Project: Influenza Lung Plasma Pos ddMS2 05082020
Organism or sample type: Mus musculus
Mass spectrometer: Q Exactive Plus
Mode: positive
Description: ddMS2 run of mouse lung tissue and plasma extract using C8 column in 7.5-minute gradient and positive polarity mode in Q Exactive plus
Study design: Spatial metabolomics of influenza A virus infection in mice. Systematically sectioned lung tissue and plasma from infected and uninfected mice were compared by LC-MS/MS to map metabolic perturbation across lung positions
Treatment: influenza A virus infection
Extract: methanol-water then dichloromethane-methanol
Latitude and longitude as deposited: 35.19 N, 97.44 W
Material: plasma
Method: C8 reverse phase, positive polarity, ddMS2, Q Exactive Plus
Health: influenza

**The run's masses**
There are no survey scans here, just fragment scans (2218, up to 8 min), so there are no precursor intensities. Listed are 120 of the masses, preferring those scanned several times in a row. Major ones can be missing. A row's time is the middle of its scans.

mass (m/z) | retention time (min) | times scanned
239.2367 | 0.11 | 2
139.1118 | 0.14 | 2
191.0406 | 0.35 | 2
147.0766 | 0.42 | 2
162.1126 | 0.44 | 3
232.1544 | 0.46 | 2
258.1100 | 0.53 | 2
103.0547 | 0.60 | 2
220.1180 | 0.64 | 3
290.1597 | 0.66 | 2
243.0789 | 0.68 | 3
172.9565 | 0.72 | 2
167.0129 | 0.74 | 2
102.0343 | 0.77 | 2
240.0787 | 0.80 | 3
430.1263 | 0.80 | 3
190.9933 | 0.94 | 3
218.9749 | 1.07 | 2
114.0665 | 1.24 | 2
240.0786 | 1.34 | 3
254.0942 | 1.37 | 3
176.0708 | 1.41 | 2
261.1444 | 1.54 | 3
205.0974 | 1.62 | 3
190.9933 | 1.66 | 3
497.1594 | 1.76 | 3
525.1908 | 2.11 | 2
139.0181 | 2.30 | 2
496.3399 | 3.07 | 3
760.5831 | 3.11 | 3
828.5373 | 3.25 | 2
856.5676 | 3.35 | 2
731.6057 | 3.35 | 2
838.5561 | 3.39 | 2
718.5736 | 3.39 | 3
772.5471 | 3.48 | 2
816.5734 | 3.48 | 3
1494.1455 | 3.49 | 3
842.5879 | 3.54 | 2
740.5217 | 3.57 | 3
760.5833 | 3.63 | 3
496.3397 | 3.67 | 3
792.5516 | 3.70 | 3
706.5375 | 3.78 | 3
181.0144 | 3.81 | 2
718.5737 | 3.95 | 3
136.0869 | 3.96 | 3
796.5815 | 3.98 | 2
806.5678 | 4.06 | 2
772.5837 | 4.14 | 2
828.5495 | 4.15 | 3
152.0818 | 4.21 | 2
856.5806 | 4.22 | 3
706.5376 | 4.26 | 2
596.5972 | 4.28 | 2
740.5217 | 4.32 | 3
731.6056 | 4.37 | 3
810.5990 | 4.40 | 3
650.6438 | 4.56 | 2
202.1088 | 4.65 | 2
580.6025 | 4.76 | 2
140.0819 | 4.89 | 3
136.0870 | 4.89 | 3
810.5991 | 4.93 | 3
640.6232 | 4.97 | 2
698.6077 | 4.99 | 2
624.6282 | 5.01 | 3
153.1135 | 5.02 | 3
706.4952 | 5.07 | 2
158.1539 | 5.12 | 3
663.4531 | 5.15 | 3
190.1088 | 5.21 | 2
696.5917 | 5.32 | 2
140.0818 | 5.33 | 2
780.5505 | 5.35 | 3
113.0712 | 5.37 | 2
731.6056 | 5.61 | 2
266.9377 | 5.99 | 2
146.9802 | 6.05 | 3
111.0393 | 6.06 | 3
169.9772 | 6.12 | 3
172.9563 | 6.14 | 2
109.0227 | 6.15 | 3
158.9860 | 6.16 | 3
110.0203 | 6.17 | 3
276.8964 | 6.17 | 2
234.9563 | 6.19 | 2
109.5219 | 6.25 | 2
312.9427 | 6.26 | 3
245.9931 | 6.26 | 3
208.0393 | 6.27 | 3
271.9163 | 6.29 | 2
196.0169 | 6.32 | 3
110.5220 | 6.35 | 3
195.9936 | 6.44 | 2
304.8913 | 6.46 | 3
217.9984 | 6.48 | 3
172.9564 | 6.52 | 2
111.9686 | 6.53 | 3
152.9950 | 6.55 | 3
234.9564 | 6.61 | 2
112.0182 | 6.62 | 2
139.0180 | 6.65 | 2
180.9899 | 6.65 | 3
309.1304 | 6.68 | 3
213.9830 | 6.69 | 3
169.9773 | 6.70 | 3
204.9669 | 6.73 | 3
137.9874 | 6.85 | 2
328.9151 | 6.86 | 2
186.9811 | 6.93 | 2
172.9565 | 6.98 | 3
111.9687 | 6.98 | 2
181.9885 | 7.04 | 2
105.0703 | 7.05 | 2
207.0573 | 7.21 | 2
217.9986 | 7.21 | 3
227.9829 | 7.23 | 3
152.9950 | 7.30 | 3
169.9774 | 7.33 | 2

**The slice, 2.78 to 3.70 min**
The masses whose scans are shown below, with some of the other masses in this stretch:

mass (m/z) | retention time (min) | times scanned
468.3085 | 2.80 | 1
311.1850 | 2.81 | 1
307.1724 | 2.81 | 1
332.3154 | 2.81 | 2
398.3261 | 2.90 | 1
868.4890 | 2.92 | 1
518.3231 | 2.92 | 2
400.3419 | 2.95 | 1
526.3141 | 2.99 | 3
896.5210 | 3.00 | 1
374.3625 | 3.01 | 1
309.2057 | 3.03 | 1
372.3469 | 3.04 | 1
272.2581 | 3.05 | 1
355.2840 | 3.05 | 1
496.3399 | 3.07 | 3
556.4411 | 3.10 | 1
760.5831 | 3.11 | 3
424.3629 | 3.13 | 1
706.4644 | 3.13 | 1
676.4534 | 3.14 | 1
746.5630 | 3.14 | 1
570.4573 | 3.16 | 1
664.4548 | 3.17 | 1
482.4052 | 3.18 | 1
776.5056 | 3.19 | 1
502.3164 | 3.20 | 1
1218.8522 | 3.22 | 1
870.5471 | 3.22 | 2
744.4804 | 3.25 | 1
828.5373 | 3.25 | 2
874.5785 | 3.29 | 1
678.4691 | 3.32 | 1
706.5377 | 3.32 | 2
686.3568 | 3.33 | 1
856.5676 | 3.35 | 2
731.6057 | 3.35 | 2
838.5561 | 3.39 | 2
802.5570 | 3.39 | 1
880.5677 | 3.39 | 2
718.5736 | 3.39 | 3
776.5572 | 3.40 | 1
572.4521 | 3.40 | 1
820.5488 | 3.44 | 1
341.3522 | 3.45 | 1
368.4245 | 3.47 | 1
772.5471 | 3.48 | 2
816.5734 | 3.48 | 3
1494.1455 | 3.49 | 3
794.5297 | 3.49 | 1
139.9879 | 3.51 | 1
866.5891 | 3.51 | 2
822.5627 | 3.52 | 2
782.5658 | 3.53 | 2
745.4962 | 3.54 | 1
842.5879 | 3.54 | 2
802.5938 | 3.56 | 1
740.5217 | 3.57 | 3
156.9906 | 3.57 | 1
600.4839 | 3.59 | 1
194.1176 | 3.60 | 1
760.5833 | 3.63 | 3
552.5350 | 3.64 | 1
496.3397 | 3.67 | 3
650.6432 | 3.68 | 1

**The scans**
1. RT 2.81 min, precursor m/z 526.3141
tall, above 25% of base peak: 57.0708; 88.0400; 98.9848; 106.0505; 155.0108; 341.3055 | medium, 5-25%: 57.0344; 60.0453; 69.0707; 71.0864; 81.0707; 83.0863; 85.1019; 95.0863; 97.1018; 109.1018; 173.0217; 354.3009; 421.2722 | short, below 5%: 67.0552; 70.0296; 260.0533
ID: [M+H]+ of LPS 18:0, C24H48NO9P.
Peak formulas, by exact mass:
421.2722 C21H42O6P+
354.3009 C21H40NO3+
341.3055 C21H41O3+
173.0217 C3H10O6P+
155.0108 C3H8O5P+
109.1018 C8H13+
106.0505 C3H8NO3+
98.9848 H4O4P+
97.1018 C7H13+
95.0863 C7H11+
88.0400 C3H6NO2+
85.1019 C6H13+
83.0863 C6H11+
81.0707 C6H9+
71.0864 C5H11+
69.0707 C5H9+
67.0552 C5H7+
60.0453 C2H6NO+
57.0708 C4H9+
57.0344 C3H5O+

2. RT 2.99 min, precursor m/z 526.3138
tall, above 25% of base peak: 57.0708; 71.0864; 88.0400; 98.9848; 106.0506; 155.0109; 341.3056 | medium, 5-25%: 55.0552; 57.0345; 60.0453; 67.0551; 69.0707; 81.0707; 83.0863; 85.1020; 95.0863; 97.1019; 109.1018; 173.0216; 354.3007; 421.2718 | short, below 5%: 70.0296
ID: [M+H]+ of LPS 18:0, C24H48NO9P.
Peak formulas, by exact mass:
421.2718 C21H42O6P+
354.3007 C21H40NO3+
341.3056 C21H41O3+
173.0216 C3H10O6P+
155.0109 C3H8O5P+
109.1018 C8H13+
106.0506 C3H8NO3+
98.9848 H4O4P+
97.1019 C7H13+
95.0863 C7H11+
88.0400 C3H6NO2+
85.1020 C6H13+
83.0863 C6H11+
81.0707 C6H9+
71.0864 C5H11+
69.0707 C5H9+
67.0551 C5H7+
60.0453 C2H6NO+
57.0708 C4H9+
57.0345 C3H5O+
55.0552 C4H7+

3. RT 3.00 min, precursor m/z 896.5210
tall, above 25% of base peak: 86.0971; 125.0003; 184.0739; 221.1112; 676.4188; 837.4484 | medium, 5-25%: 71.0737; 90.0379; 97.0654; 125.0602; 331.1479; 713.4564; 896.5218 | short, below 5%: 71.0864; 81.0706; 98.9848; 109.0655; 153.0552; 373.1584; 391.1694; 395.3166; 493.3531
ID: By mass alone: 97.0654 C6H9O+, 86.0971 C5H12N+.

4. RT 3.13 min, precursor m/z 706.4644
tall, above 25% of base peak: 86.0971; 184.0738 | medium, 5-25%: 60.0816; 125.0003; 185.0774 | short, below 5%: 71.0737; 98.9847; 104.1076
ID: The ion is C36H69NO10P+.
Peak formulas, by exact mass:
184.0738 C5H15NO4P+
125.0003 C2H6O4P+
86.0971 C5H12N+
60.0816 C3H10N+

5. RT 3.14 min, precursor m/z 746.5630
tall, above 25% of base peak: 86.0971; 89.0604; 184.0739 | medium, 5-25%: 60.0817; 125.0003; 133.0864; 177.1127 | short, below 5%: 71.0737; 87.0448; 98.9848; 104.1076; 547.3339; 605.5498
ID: By mass alone: 89.0604 C4H9O2+, 86.0971 C5H12N+, 60.0817 C3H10N+. Possible markers: 89.0604 (polyethylene glycol unit).

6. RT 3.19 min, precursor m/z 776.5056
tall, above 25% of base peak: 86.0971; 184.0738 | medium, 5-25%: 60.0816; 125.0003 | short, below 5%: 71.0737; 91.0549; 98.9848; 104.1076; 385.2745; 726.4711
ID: Tentative composition C40H75NO11P+.
Peak formulas, by exact mass:
184.0738 C5H15NO4P+
125.0003 C2H6O4P+
86.0971 C5H12N+
60.0816 C3H10N+
Structure candidates for C40H74NO11P [M+H]+, most likely first:
CCCCCCCCCCCCCC(=O)OCC(COP(=O)([O-])OCC[N+](C)(C)C)OC(=O)CC=CCC1C(O)CC(O)C1C=CC(O)CCCCC: 0.07
CCCCCCCCCCCCCC(=O)OC(COC(=O)CC=CCC1C(O)CC(O)C1C=CC(O)CCCCC)COP(=O)([O-])OCC[N+](C)(C)C: 0.05
other: 0.88

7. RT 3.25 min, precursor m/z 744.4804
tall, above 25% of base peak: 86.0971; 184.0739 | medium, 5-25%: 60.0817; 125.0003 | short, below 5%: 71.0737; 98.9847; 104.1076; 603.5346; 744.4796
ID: Likely the lipid PS 33:3 (C39H70NO10P, [M+H]+).
Peak formulas, by exact mass:
744.4796 precursor
184.0739 C5H15NO4P+
125.0003 C2H6O4P+
86.0971 C5H12N+
60.0817 C3H10N+

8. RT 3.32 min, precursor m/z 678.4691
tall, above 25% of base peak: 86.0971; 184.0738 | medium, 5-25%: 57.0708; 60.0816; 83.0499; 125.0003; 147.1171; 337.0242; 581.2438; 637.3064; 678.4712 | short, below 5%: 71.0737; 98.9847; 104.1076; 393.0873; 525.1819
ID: C35H69NO9P+; most likely C35H68NO9P as [M+H]+. No structure assigned. Likely class: Glycerophospholipids.
Peak formulas, by exact mass:
678.4712 precursor
184.0738 C5H15NO4P+
147.1171 C11H15+
125.0003 C2H6O4P+
86.0971 C5H12N+
83.0499 C5H7O+
60.0816 C3H10N+
57.0708 C4H9+

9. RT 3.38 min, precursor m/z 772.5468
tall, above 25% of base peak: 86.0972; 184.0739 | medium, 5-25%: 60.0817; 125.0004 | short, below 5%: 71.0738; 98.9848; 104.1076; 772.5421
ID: Likely the lipid PC 34:3;O (C42H78NO9P, [M+H]+).
Peak formulas, by exact mass:
184.0739 C5H15NO4P+
125.0004 C2H6O4P+
86.0972 C5H12N+
60.0817 C3H10N+

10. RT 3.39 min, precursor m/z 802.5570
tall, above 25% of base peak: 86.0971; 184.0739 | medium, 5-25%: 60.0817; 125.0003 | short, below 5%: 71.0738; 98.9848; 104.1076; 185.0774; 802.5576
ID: By mass alone: 86.0971 C5H12N+, 60.0817 C3H10N+.

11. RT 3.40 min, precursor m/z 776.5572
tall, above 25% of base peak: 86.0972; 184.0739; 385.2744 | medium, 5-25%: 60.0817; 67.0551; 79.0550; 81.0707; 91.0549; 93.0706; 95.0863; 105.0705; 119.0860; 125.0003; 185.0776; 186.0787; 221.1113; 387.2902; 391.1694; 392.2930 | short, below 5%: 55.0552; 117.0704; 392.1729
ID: Tentative composition C45H79NO7P+. Likely class: Glycerophospholipids.
Peak formulas, by exact mass:
392.2930 C20H43NO4P+
391.1694 C21H28O5P+
387.2902 C25H39O3+
184.0739 C5H15NO4P+
125.0003 C2H6O4P+
119.0860 C9H11+
117.0704 C9H9+
105.0705 C8H9+
95.0863 C7H11+
93.0706 C7H9+
91.0549 C7H7+
86.0972 C5H12N+
81.0707 C6H9+
79.0550 C6H7+
67.0551 C5H7+
60.0817 C3H10N+
55.0552 C4H7+

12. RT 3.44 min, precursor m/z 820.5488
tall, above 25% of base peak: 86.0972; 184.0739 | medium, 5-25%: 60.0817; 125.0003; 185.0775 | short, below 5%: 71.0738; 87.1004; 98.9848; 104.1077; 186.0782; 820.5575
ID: By mass alone: 86.0972 C5H12N+, 60.0817 C3H10N+.

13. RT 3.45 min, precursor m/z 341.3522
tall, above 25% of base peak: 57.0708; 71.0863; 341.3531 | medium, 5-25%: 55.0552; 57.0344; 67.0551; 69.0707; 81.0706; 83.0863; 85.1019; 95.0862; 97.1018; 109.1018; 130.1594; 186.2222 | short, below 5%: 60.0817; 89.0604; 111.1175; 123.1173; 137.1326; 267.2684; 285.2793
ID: Tentative composition C21H45N2O+. Another ion of the same compound would help confirm this.
Peak formulas, by exact mass:
341.3531 precursor
186.2222 C12H28N+
130.1594 C8H20N+
123.1173 C9H15+
109.1018 C8H13+
97.1018 C7H13+
95.0862 C7H11+
85.1019 C6H13+
83.0863 C6H11+
81.0706 C6H9+
71.0863 C5H11+
69.0707 C5H9+
67.0551 C5H7+
57.0708 C4H9+
57.0344 C3H5O+
55.0552 C4H7+

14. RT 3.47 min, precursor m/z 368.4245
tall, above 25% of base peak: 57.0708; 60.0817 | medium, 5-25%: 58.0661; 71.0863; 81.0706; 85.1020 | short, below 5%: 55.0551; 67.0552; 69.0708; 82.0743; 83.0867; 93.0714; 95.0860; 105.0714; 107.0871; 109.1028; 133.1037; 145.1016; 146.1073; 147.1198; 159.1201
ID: [M]+ of C25H54N; probably docosyl(trimethyl)azanium, CCCCCCCCCCCCCCCCCCCCCC[N+](C)(C)C or a near isomer. Likely class: Organonitrogen compounds.
Peak formulas, by exact mass:
85.1020 C6H13+
71.0863 C5H11+
69.0708 C5H9+
60.0817 C3H10N+
58.0661 C3H8N+
57.0708 C4H9+

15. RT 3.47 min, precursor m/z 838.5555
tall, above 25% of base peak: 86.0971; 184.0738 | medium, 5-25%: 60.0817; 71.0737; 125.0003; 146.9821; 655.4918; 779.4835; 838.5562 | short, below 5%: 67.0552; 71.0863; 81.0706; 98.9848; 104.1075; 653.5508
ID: Tentative composition C46H81NO10P+. This scan alone may not settle the call.
Peak formulas, by exact mass:
838.5562 precursor
184.0738 C5H15NO4P+
125.0003 C2H6O4P+
86.0971 C5H12N+
60.0817 C3H10N+

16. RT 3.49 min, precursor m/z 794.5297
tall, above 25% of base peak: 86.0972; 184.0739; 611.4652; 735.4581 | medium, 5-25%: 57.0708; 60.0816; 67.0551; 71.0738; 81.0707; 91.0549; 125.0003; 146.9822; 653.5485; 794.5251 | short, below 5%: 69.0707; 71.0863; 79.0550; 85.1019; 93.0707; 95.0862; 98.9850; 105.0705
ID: Comes out with scan 9, and the two masses fit one molecule, C42H78NO9P, as [M+H]+ there and [M+Na]+ here. So this ion is probably C42H78NNaO9P+.
Peak formulas, by exact mass:
735.4581 C39H69NaO9P+ (C3H9N lost)
611.4652 C37H64NaO5+
146.9822 C2H5NaO4P+
95.0862 C7H11+
93.0707 C7H9+
91.0549 C7H7+
86.0972 C5H12N+
81.0707 C6H9+
79.0550 C6H7+
67.0551 C5H7+
60.0816 C3H10N+
57.0708 C4H9+

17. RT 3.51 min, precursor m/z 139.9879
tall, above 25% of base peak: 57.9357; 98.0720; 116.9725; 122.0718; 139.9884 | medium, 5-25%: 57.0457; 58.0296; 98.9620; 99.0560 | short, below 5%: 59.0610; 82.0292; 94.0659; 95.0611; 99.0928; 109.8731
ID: Unassigned.

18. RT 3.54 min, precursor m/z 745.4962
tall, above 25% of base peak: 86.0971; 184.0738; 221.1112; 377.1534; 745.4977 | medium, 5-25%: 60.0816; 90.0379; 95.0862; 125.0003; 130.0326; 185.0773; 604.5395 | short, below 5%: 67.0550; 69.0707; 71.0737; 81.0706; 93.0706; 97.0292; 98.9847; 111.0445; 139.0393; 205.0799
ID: By mass alone: 95.0862 C7H11+, 86.0971 C5H12N+, 60.0816 C3H10N+.

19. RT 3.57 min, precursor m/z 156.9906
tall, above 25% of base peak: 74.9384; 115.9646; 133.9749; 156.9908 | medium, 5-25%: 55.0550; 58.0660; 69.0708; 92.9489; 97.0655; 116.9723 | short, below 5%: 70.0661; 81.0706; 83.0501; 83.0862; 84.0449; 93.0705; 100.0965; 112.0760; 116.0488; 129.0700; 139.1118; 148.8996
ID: Likely inorganic or metal-containing ion.

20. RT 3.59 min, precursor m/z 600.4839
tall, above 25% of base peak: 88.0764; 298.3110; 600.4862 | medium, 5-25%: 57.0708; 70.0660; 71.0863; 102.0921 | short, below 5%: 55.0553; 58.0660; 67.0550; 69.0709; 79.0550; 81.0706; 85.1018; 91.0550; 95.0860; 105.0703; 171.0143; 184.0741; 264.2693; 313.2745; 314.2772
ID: Tentative formulas, best first: C34H66NO7+ 0.86. Assuming C34H66NO7+: peaks explained: 313.2745 C19H37O3+, 298.3110 C19H40NO+, 102.0921 C5H12NO+, 95.0860 C7H11+, 91.0550 C7H7+, 88.0764 C4H10NO+, 81.0706 C6H9+, 71.0863 C5H11+, 70.0660 C4H8N+, 67.0550 C5H7+, 57.0708 C4H9+.

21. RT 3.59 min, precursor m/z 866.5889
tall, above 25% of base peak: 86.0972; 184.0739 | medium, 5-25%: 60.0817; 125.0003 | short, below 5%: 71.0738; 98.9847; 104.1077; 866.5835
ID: Tentatively the lipid PC 40:6;O2 (C48H84NO10P, [M+H]+).
Peak formulas, by exact mass:
184.0739 C5H15NO4P+
125.0003 C2H6O4P+
86.0972 C5H12N+
60.0817 C3H10N+

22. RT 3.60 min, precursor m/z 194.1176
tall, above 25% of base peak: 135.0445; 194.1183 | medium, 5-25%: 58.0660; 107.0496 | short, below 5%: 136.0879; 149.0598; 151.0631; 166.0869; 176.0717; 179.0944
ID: C11H16NO2+; most likely C11H16NO2 as [M]+. No structure assigned.
Peak formulas, by exact mass:
194.1183 precursor
166.0869 C9H12NO2+ (C2H4 lost)
135.0445 C8H7O2+ (C3H9N lost)
107.0496 C7H7O+ (C4H9NO lost)
58.0660 C3H8N+
Structure candidates for C11H16NO2 [M]+, most likely first:
(4-carboxyphenyl)methyl-trimethylazanium, C[N+](C)(C)Cc1ccc(C(=O)O)cc1: 0.57
(3-carboxyphenyl)methyl-trimethylazanium, C[N+](C)(C)Cc1cccc(C(=O)O)c1: 0.06
other: 0.37

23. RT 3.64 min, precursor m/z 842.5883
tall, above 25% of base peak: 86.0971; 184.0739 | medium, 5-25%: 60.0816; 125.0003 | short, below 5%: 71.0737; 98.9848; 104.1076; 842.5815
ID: Tentatively the lipid PC 38:4;O2 (C46H84NO10P, [M+H]+).
Peak formulas, by exact mass:
184.0739 C5H15NO4P+
125.0003 C2H6O4P+
86.0971 C5H12N+
60.0816 C3H10N+

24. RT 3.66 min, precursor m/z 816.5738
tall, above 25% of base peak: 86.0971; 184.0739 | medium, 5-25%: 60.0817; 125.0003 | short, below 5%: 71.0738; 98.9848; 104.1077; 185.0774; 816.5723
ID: Tentative composition C44H83NO10P+.
Peak formulas, by exact mass:
816.5723 precursor
184.0739 C5H15NO4P+
125.0003 C2H6O4P+
86.0971 C5H12N+
60.0817 C3H10N+

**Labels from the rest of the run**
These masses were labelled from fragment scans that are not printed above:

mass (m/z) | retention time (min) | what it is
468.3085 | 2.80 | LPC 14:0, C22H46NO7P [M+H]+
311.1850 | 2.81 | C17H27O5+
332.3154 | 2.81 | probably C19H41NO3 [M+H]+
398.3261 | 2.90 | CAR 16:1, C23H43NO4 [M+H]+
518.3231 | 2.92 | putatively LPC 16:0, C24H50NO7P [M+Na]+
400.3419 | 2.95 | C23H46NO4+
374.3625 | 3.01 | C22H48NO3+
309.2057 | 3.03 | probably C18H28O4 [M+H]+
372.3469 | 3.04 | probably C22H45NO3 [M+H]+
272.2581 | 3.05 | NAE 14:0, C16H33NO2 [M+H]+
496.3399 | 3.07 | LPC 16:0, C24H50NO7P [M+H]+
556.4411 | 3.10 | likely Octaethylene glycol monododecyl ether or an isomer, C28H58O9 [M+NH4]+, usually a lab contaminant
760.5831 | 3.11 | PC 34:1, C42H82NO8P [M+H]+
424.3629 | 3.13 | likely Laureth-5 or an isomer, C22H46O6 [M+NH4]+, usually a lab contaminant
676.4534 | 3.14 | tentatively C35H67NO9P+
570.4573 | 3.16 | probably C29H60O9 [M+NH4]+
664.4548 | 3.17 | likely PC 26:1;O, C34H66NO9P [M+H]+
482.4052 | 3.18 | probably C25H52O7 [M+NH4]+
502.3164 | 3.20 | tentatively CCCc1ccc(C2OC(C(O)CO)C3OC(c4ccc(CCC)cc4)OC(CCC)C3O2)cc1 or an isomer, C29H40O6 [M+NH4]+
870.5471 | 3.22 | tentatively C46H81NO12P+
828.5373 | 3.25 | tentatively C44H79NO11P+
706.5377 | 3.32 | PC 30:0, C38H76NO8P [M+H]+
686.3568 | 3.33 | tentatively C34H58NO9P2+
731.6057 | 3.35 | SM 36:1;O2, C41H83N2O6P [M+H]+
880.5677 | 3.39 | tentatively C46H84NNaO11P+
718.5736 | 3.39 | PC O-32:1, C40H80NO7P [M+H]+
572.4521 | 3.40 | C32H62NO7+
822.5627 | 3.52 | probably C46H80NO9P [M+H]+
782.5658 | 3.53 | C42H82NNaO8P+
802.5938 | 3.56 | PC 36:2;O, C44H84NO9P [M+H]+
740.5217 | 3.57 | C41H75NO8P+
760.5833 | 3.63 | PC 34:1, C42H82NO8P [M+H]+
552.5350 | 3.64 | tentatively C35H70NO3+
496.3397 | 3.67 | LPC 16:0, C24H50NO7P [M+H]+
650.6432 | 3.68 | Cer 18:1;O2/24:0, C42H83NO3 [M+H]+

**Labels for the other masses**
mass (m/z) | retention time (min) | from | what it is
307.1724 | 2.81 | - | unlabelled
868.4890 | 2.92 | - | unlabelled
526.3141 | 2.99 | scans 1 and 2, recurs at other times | LPS 18:0, C24H48NO9P [M+H]+ (perhaps background, or a peak's tail)
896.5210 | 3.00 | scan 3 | unlabelled
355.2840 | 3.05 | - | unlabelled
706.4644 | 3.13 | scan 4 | C36H69NO10P+
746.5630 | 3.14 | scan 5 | unlabelled
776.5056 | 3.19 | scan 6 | tentatively C40H75NO11P+
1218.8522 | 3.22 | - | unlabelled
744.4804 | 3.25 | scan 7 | likely PS 33:3, C39H70NO10P [M+H]+
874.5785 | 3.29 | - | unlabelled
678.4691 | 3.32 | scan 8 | probably C35H68NO9P [M+H]+
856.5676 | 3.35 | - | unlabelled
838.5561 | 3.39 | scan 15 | tentatively C46H81NO10P+
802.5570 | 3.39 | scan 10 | unlabelled
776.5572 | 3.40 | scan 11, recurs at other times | tentatively C45H79NO7P+ (perhaps background, or a peak's tail)
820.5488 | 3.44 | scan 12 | unlabelled
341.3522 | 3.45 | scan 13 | tentatively C21H45N2O+
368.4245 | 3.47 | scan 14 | likely docosyl(trimethyl)azanium or an isomer, C25H54N [M]+, usually a lab contaminant
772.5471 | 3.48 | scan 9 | likely PC 34:3;O, C42H78NO9P [M+H]+
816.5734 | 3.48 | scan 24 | tentatively C44H83NO10P+
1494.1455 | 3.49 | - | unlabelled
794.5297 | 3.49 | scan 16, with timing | probably [M+Na]+ of the molecule that gives 772.5471 (likely PC 34:3;O)
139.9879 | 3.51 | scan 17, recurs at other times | unlabelled (perhaps background, or a peak's tail)
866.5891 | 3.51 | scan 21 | tentatively PC 40:6;O2, C48H84NO10P [M+H]+
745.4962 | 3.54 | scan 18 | unlabelled
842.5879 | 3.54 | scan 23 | tentatively PC 38:4;O2, C46H84NO10P [M+H]+
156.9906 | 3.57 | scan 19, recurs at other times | probably an inorganic or metal-containing ion (perhaps background, or a peak's tail)
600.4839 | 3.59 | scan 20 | unlabelled
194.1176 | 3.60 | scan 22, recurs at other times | probably C11H16NO2 [M]+ (perhaps background, or a peak's tail)

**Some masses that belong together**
- At 3.48 min, 2 masses probably come from one molecule, likely PC 34:3;O (C42H78NO9P): 772.5471 [M+H]+ and 794.5297 [M+Na]+.